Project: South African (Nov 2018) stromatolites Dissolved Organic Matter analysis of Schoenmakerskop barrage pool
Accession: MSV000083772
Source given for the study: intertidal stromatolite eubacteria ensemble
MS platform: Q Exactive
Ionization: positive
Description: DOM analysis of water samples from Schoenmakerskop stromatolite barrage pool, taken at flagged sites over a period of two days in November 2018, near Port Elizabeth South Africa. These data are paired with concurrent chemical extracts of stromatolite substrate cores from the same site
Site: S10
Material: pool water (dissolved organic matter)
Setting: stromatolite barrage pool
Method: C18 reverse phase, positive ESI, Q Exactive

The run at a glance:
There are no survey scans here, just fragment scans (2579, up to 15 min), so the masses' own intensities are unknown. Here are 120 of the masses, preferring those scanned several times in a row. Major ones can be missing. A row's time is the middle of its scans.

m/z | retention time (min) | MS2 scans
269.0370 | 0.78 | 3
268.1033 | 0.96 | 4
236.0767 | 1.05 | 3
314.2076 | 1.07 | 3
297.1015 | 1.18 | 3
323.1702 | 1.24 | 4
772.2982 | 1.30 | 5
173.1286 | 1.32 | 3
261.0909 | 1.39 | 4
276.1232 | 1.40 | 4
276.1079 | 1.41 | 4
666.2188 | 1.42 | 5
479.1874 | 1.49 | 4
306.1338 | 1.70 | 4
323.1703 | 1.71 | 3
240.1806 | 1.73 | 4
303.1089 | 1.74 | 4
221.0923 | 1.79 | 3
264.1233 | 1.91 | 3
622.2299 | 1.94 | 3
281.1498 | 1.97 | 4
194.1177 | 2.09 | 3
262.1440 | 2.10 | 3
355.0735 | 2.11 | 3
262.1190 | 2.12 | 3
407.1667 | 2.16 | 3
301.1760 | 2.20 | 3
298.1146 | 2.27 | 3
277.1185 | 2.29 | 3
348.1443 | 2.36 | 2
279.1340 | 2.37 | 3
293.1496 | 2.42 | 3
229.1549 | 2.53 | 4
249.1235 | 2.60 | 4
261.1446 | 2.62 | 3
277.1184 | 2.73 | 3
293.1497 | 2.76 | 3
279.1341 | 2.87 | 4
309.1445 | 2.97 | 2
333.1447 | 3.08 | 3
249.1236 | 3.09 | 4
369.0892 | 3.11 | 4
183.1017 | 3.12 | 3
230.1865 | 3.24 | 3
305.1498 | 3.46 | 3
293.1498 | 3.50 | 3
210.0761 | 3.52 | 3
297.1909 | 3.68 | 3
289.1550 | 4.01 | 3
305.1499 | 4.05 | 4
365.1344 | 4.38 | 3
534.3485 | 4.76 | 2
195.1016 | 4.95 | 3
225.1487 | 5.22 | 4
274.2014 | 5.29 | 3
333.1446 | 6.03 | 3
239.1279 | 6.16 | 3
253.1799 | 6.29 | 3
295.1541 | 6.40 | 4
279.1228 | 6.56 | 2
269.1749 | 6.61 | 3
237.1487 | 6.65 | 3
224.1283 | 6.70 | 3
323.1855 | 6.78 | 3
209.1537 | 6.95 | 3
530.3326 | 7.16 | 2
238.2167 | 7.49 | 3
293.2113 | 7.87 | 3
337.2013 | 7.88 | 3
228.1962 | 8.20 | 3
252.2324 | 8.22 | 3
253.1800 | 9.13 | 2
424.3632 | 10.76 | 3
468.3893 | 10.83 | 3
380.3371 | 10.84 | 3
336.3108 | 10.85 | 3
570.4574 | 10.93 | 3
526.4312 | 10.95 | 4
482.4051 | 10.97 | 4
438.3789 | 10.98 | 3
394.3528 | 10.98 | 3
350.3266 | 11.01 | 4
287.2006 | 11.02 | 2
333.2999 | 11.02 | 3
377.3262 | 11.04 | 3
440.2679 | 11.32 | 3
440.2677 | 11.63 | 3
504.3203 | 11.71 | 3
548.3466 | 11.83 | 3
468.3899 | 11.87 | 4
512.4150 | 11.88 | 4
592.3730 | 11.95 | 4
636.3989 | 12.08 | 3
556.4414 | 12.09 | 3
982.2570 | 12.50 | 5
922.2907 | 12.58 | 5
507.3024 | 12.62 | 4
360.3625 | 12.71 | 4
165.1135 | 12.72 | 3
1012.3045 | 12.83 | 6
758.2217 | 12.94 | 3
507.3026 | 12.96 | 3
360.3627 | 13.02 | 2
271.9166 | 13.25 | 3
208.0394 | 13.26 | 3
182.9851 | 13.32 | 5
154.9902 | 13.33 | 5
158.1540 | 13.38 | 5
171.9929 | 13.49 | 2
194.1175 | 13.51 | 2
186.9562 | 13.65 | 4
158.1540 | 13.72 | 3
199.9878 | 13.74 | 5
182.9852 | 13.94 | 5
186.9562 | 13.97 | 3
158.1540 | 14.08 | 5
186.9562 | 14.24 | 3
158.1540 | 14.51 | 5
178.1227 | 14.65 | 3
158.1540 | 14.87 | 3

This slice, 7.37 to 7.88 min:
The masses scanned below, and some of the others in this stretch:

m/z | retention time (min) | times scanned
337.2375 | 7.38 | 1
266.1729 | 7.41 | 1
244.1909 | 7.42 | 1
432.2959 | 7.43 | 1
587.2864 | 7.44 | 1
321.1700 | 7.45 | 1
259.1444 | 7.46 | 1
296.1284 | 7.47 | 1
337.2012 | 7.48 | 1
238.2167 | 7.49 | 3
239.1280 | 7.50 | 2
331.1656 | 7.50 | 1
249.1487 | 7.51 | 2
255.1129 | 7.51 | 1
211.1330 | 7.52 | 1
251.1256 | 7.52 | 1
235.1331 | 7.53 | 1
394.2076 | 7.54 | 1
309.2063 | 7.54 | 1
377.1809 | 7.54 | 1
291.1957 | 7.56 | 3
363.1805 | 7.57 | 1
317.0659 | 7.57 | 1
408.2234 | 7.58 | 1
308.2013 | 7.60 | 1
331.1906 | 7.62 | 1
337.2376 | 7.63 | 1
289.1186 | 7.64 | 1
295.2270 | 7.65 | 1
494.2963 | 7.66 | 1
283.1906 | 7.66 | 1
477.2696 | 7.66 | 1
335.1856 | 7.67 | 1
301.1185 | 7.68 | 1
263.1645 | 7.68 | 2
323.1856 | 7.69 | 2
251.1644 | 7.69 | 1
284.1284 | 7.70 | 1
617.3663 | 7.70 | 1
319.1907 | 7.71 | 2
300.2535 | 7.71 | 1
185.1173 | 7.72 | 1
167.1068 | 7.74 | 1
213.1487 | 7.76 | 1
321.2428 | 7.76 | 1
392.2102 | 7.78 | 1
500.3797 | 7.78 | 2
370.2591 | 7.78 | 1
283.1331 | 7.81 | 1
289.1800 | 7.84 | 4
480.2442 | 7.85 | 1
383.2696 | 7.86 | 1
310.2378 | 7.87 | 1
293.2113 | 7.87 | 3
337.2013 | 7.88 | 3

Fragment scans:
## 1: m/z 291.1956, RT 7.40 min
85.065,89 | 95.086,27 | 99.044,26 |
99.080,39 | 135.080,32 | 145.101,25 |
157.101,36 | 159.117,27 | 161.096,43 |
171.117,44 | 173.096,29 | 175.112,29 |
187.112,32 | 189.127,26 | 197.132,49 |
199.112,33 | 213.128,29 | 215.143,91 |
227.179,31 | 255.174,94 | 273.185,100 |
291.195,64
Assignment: Level 3: related to the [M+H]+ ion of androstanedione, CC12CCC3C(CCC4CC(=O)CCC43C)C1CCC2=O, with +O -CH2 (+1.9793 Da). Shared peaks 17, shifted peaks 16. So [M+H]+ of C18H26O3. The link is tentative.
Peak formulas, by exact mass: 291.195 precursor; 273.185 C18H25O2+ loss of H2O; 255.174 C18H23O+ loss of 2 H2O; 227.179 C17H23+ loss of CH2O2 + H2O; 215.143 C15H19O+ loss of C3H8O2; 213.128 C15H17O+; 197.132 C15H17+; 189.127 C13H17O+; 187.112 C13H15O+; 175.112 C12H15O+; 173.096 C12H13O+; 171.117 C13H15+; 161.096 C11H13O+; 159.117 C12H15+; 157.101 C12H13+; 145.101 C11H13+; 135.080 C9H11O+; 99.080 C6H11O+; 99.044 C5H7O2+; 95.086 C7H11+

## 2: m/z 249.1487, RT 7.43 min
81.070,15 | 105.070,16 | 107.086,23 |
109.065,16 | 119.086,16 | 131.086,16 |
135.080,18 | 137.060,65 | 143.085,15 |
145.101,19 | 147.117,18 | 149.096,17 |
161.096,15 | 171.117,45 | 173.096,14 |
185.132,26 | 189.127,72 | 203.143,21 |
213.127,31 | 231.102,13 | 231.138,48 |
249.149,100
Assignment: The ion is C15H21O3+.
Peak formulas, by exact mass: 249.149 precursor; 231.138 C15H19O2+ loss of H2O; 213.127 C15H17O+ loss of 2 H2O; 203.143 C14H19O+ loss of CH2O2; 189.127 C13H17O+ loss of C2H4O2; 185.132 C14H17+ loss of CH2O2 + H2O; 173.096 C12H13O+ loss of C3H8O2; 171.117 C13H15+ loss of C2H6O3; 161.096 C11H13O+ loss of C4H8O2; 149.096 C10H13O+; 147.117 C11H15+; 145.101 C11H13+; 143.085 C11H11+; 137.060 C8H9O2+; 135.080 C9H11O+; 131.086 C10H11+; 119.086 C9H11+; 109.065 C7H9O+; 107.086 C8H11+; 105.070 C8H9+; 81.070 C6H9+

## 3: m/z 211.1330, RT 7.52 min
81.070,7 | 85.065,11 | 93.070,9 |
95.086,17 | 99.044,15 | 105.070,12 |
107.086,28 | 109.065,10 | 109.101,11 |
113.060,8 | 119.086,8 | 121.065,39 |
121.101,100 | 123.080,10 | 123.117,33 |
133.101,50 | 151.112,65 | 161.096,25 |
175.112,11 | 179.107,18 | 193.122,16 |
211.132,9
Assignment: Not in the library, but it fragments like Walleminone (C=C1CC(O)C(O)C(C)C(=O)CC2C1CC2(C)C) offset by -42.0470 = -C3H6. 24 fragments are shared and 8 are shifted. Formula C12H18O3, [M+H]+. Treat the relationship as a lead only.
Peak formulas, by exact mass: 211.132 precursor; 193.122 C12H17O2+ loss of H2O; 179.107 C11H15O2+ loss of CH4O; 175.112 C12H15O+ loss of 2 H2O; 161.096 C11H13O+; 151.112 C10H15O+ loss of C2H4O2; 133.101 C10H13+ loss of C2H6O3; 123.117 C9H15+ loss of C3H4O3; 123.080 C8H11O+ loss of C4H8O2; 121.065 C8H9O+ loss of C4H10O2; 119.086 C9H11+ loss of C3H8O3; 113.060 C6H9O2+ loss of C6H10O; 109.101 C8H13+; 109.065 C7H9O+; 107.086 C8H11+; 105.070 C8H9+; 99.044 C5H7O2+; 95.086 C7H11+; 93.070 C7H9+; 85.065 C5H9O+; 81.070 C6H9+

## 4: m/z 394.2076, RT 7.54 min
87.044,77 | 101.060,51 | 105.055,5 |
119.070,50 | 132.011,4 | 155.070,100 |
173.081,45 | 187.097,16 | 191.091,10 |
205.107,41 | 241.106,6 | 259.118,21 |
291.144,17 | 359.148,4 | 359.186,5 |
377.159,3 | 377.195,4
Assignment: Likely formula C17H28O9 ([M+NH4]+, ion C17H32NO9+). Class: Carboxylic acids and derivatives.
Peak formulas, by exact mass: 291.144 C13H23O7+; 259.118 C12H19O6+; 205.107 C9H17O5+; 191.091 C8H15O5+; 187.097 C9H15O4+; 173.081 C8H13O4+; 155.070 C8H11O3+; 119.070 C5H11O3+; 105.055 C4H9O3+; 101.060 C5H9O2+; 87.044 C4H7O2+

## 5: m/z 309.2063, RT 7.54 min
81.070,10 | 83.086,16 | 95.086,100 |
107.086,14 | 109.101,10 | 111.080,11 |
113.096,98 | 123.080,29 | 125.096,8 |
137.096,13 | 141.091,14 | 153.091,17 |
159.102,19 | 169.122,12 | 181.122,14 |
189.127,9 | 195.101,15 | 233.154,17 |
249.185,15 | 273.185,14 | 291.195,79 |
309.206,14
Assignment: The ion is C18H29O4+.
Peak formulas, by exact mass: 309.206 precursor; 291.195 C18H27O3+ loss of H2O; 273.185 C18H25O2+ loss of 2 H2O; 249.185 C16H25O2+ loss of C2H4O2; 233.154 C15H21O2+ loss of C3H8O2; 195.101 C11H15O3+; 189.127 C13H17O+; 181.122 C11H17O2+; 169.122 C10H17O2+; 159.102 C8H15O3+; 153.091 C9H13O2+; 141.091 C8H13O2+; 137.096 C9H13O+; 125.096 C8H13O+; 123.080 C8H11O+; 113.096 C7H13O+; 111.080 C7H11O+; 109.101 C8H13+; 107.086 C8H11+; 95.086 C7H11+; 83.086 C6H11+; 81.070 C6H9+

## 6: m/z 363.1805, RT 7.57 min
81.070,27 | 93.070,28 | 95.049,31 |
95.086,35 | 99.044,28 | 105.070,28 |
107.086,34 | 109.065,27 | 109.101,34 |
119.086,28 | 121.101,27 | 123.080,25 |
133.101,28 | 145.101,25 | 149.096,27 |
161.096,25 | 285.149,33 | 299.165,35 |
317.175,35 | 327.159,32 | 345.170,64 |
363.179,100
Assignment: Likely formula C20H26O6 ([M+H]+, ion C20H27O6+).
Peak formulas, by exact mass: 363.179 precursor; 345.170 C20H25O5+ loss of H2O; 327.159 C20H23O4+ loss of 2 H2O; 317.175 C19H25O4+ loss of CH2O2; 299.165 C19H23O3+ loss of CH2O2 + H2O; 285.149 C18H21O3+ loss of C2H6O3; 161.096 C11H13O+; 149.096 C10H13O+; 145.101 C11H13+; 133.101 C10H13+; 123.080 C8H11O+; 119.086 C9H11+; 109.101 C8H13+; 109.065 C7H9O+; 107.086 C8H11+; 105.070 C8H9+; 99.044 C5H7O2+; 95.086 C7H11+; 95.049 C6H7O+; 93.070 C7H9+; 81.070 C6H9+

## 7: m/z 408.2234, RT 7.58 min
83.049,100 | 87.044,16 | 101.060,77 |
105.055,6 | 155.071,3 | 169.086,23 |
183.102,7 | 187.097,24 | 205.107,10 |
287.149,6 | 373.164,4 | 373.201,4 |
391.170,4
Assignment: Likely formula C18H30O9 ([M+NH4]+, ion C18H34NO9+). Class: Carboxylic acids and derivatives.
Peak formulas, by exact mass: 287.149 C14H23O6+; 205.107 C9H17O5+; 187.097 C9H15O4+; 183.102 C10H15O3+; 169.086 C9H13O3+; 105.055 C4H9O3+; 101.060 C5H9O2+; 87.044 C4H7O2+; 83.049 C5H7O+

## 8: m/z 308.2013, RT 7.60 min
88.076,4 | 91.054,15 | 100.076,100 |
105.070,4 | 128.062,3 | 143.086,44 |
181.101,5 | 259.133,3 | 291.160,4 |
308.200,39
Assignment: The ion is C21H26NO+.
Peak formulas, by exact mass: 308.200 precursor; 181.101 C14H13+; 143.086 C11H11+; 105.070 C8H9+; 100.076 C5H10NO+; 91.054 C7H7+; 88.076 C4H10NO+
Chance of each structure for C21H27NO2 [M+H-H2O]+: CCC(=O)N(C)CC(C)C(O)(Cc1ccccc1)c1ccccc1: 0.04; 3-methyl-4-morpholin-4-yl-1,2-diphenylbutan-2-ol, CC(CN1CCOCC1)C(O)(Cc1ccccc1)c1ccccc1: 0.03; Norpropoxyphene, CCC(=O)OC(Cc1ccccc1)(c1ccccc1)C(C)CNC: 0.03; something else: 0.90

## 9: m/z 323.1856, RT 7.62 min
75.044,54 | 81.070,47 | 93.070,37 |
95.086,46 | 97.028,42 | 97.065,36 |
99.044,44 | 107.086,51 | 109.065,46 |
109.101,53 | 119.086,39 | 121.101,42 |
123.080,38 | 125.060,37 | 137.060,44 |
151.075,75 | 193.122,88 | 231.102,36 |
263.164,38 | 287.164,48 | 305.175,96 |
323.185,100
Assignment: The ion is C18H27O5+.
Peak formulas, by exact mass: 323.185 precursor; 305.175 C18H25O4+ loss of H2O; 287.164 C18H23O3+ loss of 2 H2O; 263.164 C16H23O3+ loss of C2H4O2; 193.122 C12H17O2+; 151.075 C9H11O2+; 137.060 C8H9O2+; 125.060 C7H9O2+; 123.080 C8H11O+; 119.086 C9H11+; 109.101 C8H13+; 109.065 C7H9O+; 107.086 C8H11+; 99.044 C5H7O2+; 97.065 C6H9O+; 97.028 C5H5O2+; 95.086 C7H11+; 93.070 C7H9+; 81.070 C6H9+; 75.044 C3H7O2+

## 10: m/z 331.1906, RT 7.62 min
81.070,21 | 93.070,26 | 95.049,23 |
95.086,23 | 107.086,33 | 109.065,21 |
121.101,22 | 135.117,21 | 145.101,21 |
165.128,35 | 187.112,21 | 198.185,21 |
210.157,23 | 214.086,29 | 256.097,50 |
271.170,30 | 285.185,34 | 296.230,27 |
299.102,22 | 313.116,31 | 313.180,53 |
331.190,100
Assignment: The ion is C20H27O4+.
Peak formulas, by exact mass: 331.190 precursor; 313.180 C20H25O3+ loss of H2O; 285.185 C19H25O2+ loss of CH2O2; 271.170 C18H23O2+ loss of C2H4O2; 187.112 C13H15O+; 165.128 C11H17O+; 145.101 C11H13+; 135.117 C10H15+; 109.065 C7H9O+; 107.086 C8H11+; 95.086 C7H11+; 95.049 C6H7O+; 93.070 C7H9+; 81.070 C6H9+

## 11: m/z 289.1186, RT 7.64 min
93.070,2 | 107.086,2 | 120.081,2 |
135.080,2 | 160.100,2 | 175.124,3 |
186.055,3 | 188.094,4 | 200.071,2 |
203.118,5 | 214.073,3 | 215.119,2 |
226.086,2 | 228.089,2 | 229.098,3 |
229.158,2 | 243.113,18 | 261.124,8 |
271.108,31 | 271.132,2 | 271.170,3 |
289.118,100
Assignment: Likely formula C15H16N2O4 ([M+H]+, ion C15H17N2O4+).
Peak formulas, by exact mass: 289.118 precursor; 271.108 C15H15N2O3+ loss of H2O; 261.124 C14H17N2O3+ loss of CO; 243.113 C14H15N2O2+ loss of CH2O2; 229.098 C13H13N2O2+ loss of C2H4O2; 226.086 C14H12NO2+ loss of CH5NO2; 215.119 C13H15N2O+ loss of C2H2O3; 203.118 C12H15N2O+ loss of C3H2O3; 200.071 C12H10NO2+ loss of C3H7NO2; 188.094 C11H12N2O+•; 186.055 C11H8NO2+; 175.124 C11H15N2+; 135.080 C9H11O+; 120.081 C8H10N+; 107.086 C8H11+; 93.070 C7H9+

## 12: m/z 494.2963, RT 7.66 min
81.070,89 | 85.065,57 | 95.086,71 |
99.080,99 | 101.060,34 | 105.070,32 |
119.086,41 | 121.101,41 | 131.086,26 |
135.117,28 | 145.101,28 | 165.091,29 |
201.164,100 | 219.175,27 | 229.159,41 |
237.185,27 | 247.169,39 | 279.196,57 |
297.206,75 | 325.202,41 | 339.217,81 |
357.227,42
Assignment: Likely formula C23H40O10 ([M+NH4]+, ion C23H44NO10+).
Peak formulas, by exact mass: 357.227 C19H33O6+; 297.206 C17H29O4+; 247.169 C16H23O2+; 237.185 C15H25O2+; 229.159 C16H21O+; 219.175 C15H23O+; 201.164 C15H21+; 165.091 C10H13O2+; 145.101 C11H13+; 135.117 C10H15+; 131.086 C10H11+; 119.086 C9H11+; 105.070 C8H9+; 101.060 C5H9O2+; 99.080 C6H11O+; 95.086 C7H11+; 85.065 C5H9O+; 81.070 C6H9+

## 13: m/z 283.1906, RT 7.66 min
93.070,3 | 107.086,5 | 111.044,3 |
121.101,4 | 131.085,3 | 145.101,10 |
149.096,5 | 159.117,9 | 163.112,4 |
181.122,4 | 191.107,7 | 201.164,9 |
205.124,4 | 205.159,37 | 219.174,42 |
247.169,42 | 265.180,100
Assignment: Likely formula C16H26O4 ([M+H]+, ion C16H27O4+).
Peak formulas, by exact mass: 265.180 C16H25O3+ loss of H2O; 247.169 C16H23O2+ loss of 2 H2O; 219.174 C15H23O+ loss of CH2O2 + H2O; 205.159 C14H21O+ loss of C2H6O3; 201.164 C15H21+; 149.096 C10H13O+; 145.101 C11H13+; 107.086 C8H11+

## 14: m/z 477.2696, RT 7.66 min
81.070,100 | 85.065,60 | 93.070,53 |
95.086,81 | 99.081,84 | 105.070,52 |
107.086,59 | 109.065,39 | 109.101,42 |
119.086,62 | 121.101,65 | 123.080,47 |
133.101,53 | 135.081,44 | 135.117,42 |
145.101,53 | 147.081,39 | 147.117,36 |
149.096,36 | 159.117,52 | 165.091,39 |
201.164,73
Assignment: Comes out with scan 12, and together they fit one molecule, C23H40O10, as [M+NH4]+ there and [M+H]+ here. So this ion is probably C23H41O10+.
Peak formulas, by exact mass: 201.164 C15H21+; 165.091 C10H13O2+; 159.117 C12H15+; 149.096 C10H13O+; 147.117 C11H15+; 147.081 C10H11O+; 145.101 C11H13+; 135.117 C10H15+; 135.081 C9H11O+; 133.101 C10H13+; 123.080 C8H11O+; 119.086 C9H11+; 109.101 C8H13+; 109.065 C7H9O+; 107.086 C8H11+; 105.070 C8H9+; 99.081 C6H11O+; 95.086 C7H11+; 93.070 C7H9+; 85.065 C5H9O+; 81.070 C6H9+

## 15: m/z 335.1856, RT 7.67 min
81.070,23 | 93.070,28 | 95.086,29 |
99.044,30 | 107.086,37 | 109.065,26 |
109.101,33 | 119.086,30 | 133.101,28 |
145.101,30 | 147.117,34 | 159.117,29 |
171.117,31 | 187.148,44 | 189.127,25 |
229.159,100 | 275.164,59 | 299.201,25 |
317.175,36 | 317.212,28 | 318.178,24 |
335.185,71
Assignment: The ion is C19H27O5+.
Peak formulas, by exact mass: 335.185 precursor; 317.175 C19H25O4+ loss of H2O; 275.164 C17H23O3+ loss of C2H4O2; 229.159 C16H21O+; 189.127 C13H17O+; 187.148 C14H19+; 171.117 C13H15+; 159.117 C12H15+; 147.117 C11H15+; 145.101 C11H13+; 133.101 C10H13+; 119.086 C9H11+; 109.101 C8H13+; 109.065 C7H9O+; 107.086 C8H11+; 99.044 C5H7O2+; 95.086 C7H11+; 93.070 C7H9+; 81.070 C6H9+

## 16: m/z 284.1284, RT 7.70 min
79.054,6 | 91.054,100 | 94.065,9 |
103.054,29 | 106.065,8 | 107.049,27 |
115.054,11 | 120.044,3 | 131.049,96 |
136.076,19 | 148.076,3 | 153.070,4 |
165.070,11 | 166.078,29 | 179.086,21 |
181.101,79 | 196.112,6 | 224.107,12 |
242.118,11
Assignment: Likely formula C17H17NO3 ([M+H]+, ion C17H18NO3+).
Peak formulas, by exact mass: 242.118 C15H16NO2+ loss of C2H2O; 224.107 C15H14NO+ loss of C2H4O2; 196.112 C14H14N+ loss of C3H4O3; 181.101 C14H13+; 179.086 C14H11+; 166.078 C13H10+•; 165.070 C13H9+; 136.076 C8H10NO+; 131.049 C9H7O+; 115.054 C9H7+; 107.049 C7H7O+; 106.065 C7H8N+; 103.054 C8H7+; 94.065 C6H8N+; 91.054 C7H7+; 79.054 C6H7+

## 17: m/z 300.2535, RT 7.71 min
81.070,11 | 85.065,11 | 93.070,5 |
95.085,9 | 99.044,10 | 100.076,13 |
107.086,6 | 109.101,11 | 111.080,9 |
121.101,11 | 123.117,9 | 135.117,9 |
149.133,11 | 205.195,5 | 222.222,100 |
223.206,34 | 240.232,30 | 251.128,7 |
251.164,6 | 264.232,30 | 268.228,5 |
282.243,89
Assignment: A weak lead: Cer 17:1;O2, C17H33NO3, [M+H]+.
Peak formulas, by exact mass: 282.243 C17H32NO2+ loss of H2O; 268.228 C16H30NO2+ loss of CH4O; 264.232 C17H30NO+ loss of 2 H2O; 240.232 C15H30NO+ loss of C2H4O2; 223.206 C15H27O+ loss of C2H7NO2; 222.222 C15H28N+ loss of C2H6O3; 205.195 C15H25+; 149.133 C11H17+; 135.117 C10H15+; 123.117 C9H15+; 111.080 C7H11O+; 109.101 C8H13+; 107.086 C8H11+; 100.076 C5H10NO+; 99.044 C5H7O2+; 95.085 C7H11+; 93.070 C7H9+; 85.065 C5H9O+; 81.070 C6H9+

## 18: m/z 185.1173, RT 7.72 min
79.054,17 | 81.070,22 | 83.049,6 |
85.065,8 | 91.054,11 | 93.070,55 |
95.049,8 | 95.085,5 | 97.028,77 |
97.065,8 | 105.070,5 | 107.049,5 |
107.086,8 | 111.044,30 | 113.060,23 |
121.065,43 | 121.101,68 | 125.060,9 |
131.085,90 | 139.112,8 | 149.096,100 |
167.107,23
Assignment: Likely formula C10H16O3 ([M+H]+, ion C10H17O3+).
Peak formulas, by exact mass: 167.107 C10H15O2+ loss of H2O; 149.096 C10H13O+ loss of 2 H2O; 139.112 C9H15O+ loss of CH2O2; 131.085 C10H11+ loss of 3 H2O; 125.060 C7H9O2+ loss of C3H8O; 121.065 C8H9O+; 113.060 C6H9O2+ loss of C4H8O; 111.044 C6H7O2+ loss of C4H10O; 107.086 C8H11+ loss of C2H6O3; 107.049 C7H7O+; 105.070 C8H9+; 97.065 C6H9O+ loss of C4H8O2; 97.028 C5H5O2+ loss of C5H12O; 95.085 C7H11+ loss of C3H6O3; 95.049 C6H7O+ loss of C4H10O2; 93.070 C7H9+ loss of C3H8O3; 91.054 C7H7+; 85.065 C5H9O+; 83.049 C5H7O+; 81.070 C6H9+; 79.054 C6H7+

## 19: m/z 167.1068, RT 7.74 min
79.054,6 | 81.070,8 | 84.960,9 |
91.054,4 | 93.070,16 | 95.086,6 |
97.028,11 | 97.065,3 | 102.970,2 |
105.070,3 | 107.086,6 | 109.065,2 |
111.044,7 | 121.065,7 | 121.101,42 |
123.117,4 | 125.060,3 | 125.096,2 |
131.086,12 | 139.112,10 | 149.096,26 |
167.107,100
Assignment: Comes out with scan 18, and the two masses fit one molecule, C10H16O3, as [M+H]+ there and [M+H-H2O]+ here. The ion is then C10H15O2+.
Peak formulas, by exact mass: 167.107 precursor; 149.096 C10H13O+ loss of H2O; 139.112 C9H15O+ loss of CO; 131.086 C10H11+ loss of 2 H2O; 125.096 C8H13O+ loss of C2H2O; 125.060 C7H9O2+ loss of C3H6; 123.117 C9H15+ loss of CO2; 121.065 C8H9O+ loss of C2H6O; 111.044 C6H7O2+ loss of C4H8; 109.065 C7H9O+ loss of C3H6O; 107.086 C8H11+ loss of C2H4O2; 105.070 C8H9+ loss of C2H6O2; 97.065 C6H9O+ loss of C4H6O; 97.028 C5H5O2+ loss of C5H10; 95.086 C7H11+ loss of C3H4O2; 93.070 C7H9+ loss of C3H6O2; 91.054 C7H7+ loss of C3H8O2; 81.070 C6H9+ loss of C4H6O2; 79.054 C6H7+ loss of C4H8O2

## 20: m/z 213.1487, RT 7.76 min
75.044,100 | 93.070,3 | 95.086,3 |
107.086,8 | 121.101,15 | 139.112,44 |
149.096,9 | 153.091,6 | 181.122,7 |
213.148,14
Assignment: The ion is C12H21O3+.
Peak formulas, by exact mass: 213.148 precursor; 181.122 C11H17O2+ loss of CH4O; 153.091 C9H13O2+ loss of C3H8O; 149.096 C10H13O+; 139.112 C9H15O+ loss of C3H6O2; 107.086 C8H11+; 75.044 C3H7O2+

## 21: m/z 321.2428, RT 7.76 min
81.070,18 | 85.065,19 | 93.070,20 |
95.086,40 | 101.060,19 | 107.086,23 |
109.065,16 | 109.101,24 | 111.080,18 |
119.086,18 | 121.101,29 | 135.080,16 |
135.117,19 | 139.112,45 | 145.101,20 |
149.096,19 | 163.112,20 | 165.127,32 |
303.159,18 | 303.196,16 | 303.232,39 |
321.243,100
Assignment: The ion is C20H33O3+.
Peak formulas, by exact mass: 321.243 precursor; 303.232 C20H31O2+ loss of H2O; 165.127 C11H17O+; 163.112 C11H15O+; 149.096 C10H13O+; 145.101 C11H13+; 139.112 C9H15O+; 135.117 C10H15+; 135.080 C9H11O+; 119.086 C9H11+; 111.080 C7H11O+; 109.101 C8H13+; 109.065 C7H9O+; 107.086 C8H11+; 101.060 C5H9O2+; 95.086 C7H11+; 93.070 C7H9+; 85.065 C5H9O+; 81.070 C6H9+

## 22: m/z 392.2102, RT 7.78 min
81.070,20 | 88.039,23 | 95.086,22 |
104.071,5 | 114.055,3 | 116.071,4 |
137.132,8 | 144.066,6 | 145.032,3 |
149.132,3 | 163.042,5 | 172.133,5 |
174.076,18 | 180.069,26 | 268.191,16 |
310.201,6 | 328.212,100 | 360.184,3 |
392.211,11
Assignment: Likely formula C18H33NO6S ([M+H]+, ion C18H34NO6S+).
Peak formulas, by exact mass: 392.211 precursor; 328.212 C17H30NO5+ loss of CH4OS; 310.201 C17H28NO4+; 268.191 C15H26NO3+; 180.069 C6H14NO3S+; 174.076 C7H12NO4+; 172.133 C9H18NO2+; 163.042 C6H11O3S+; 144.066 C6H10NO3+; 137.132 C10H17+; 116.071 C5H10NO2+; 104.071 C4H10NO2+; 95.086 C7H11+; 88.039 C3H6NO2+; 81.070 C6H9+

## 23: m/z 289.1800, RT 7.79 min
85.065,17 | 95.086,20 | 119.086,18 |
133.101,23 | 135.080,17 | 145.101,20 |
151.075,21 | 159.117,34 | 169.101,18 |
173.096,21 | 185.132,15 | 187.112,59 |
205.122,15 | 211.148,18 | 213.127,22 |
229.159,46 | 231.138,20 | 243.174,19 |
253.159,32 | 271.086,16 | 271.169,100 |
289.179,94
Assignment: The ion is C18H25O3+.
Peak formulas, by exact mass: 289.179 precursor; 271.169 C18H23O2+ loss of H2O; 253.159 C18H21O+ loss of 2 H2O; 243.174 C17H23O+ loss of CH2O2; 231.138 C15H19O2+ loss of C3H6O; 229.159 C16H21O+ loss of C2H4O2; 213.127 C15H17O+ loss of C3H8O2; 211.148 C16H19+ loss of C2H6O3; 205.122 C13H17O2+ loss of C5H8O; 187.112 C13H15O+; 185.132 C14H17+; 173.096 C12H13O+; 169.101 C13H13+; 159.117 C12H15+; 151.075 C9H11O2+; 145.101 C11H13+; 135.080 C9H11O+; 133.101 C10H13+; 119.086 C9H11+; 95.086 C7H11+; 85.065 C5H9O+

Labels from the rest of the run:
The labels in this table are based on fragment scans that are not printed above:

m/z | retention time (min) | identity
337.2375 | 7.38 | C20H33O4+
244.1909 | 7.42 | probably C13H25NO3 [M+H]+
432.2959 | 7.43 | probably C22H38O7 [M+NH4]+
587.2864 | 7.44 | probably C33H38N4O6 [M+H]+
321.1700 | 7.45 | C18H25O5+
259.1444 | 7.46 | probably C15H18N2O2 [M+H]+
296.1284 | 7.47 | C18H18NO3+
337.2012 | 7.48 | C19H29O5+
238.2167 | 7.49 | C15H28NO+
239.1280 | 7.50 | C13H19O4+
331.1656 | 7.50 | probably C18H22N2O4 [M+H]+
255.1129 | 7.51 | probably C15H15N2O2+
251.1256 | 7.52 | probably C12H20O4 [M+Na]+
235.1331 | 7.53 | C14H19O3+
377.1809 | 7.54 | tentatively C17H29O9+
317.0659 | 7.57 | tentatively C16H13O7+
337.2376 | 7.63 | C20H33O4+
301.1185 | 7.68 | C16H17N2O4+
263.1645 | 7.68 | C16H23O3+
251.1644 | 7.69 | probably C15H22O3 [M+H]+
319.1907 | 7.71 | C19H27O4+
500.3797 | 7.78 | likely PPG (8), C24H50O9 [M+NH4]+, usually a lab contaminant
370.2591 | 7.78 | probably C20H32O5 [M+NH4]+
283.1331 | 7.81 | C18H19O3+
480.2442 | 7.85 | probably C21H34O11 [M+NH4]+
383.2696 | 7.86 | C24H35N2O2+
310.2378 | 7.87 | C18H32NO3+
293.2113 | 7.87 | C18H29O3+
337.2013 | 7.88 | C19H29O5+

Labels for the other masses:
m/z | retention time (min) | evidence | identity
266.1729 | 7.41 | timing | probably [M+Na]+ of the molecule that gives 244.1909 (C13H25NO3)
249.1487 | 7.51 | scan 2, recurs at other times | C15H21O3+ (perhaps background, or a peak's tail)
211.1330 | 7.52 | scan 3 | probably C12H18O3 [M+H]+
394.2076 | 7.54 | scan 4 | probably C17H28O9 [M+NH4]+
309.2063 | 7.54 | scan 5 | C18H29O4+
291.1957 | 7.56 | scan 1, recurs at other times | probably C18H26O3 [M+H]+ (perhaps background, or a peak's tail)
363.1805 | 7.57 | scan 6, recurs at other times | probably C20H26O6 [M+H]+ (perhaps background, or a peak's tail)
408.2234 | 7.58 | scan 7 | probably C18H30O9 [M+NH4]+
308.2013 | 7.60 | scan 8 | C21H26NO+
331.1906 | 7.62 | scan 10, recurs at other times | C20H27O4+ (perhaps background, or a peak's tail)
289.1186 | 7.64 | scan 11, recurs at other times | probably C15H16N2O4 [M+H]+ (perhaps background, or a peak's tail)
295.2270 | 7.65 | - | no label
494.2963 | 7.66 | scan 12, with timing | probably [M+NH4]+ of the molecule that gives 477.2696 (C23H40O10)
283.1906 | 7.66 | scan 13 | probably C16H26O4 [M+H]+
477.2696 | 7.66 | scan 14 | probably C23H40O10 [M+H]+
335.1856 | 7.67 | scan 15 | C19H27O5+
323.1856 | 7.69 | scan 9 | C18H27O5+
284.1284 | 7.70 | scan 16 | probably C17H17NO3 [M+H]+
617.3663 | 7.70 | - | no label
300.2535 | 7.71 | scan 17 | tentatively Cer 17:1;O2, C17H33NO3 [M+H]+
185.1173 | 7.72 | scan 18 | probably C10H16O3 [M+H]+
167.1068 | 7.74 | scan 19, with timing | probably [M+H-H2O]+ of the molecule that gives 185.1173 (C10H16O3)
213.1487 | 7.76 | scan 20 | C12H21O3+
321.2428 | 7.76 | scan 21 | C20H33O3+
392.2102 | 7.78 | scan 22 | probably C18H33NO6S [M+H]+
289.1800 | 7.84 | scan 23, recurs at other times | C18H25O3+ (perhaps background, or a peak's tail)

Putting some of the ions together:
- At 7.42 min, 2 masses probably come from one molecule, C13H25NO3: 244.1909 [M+H]+ and 266.1729 [M+Na]+.
- At 7.66 min, 2 masses probably come from one molecule, C23H40O10: 477.2696 [M+H]+ and 494.2963 [M+NH4]+.
- At 7.72 min, 2 masses probably come from one molecule, C10H16O3: 185.1173 [M+H]+ and 167.1068 [M+H-H2O]+.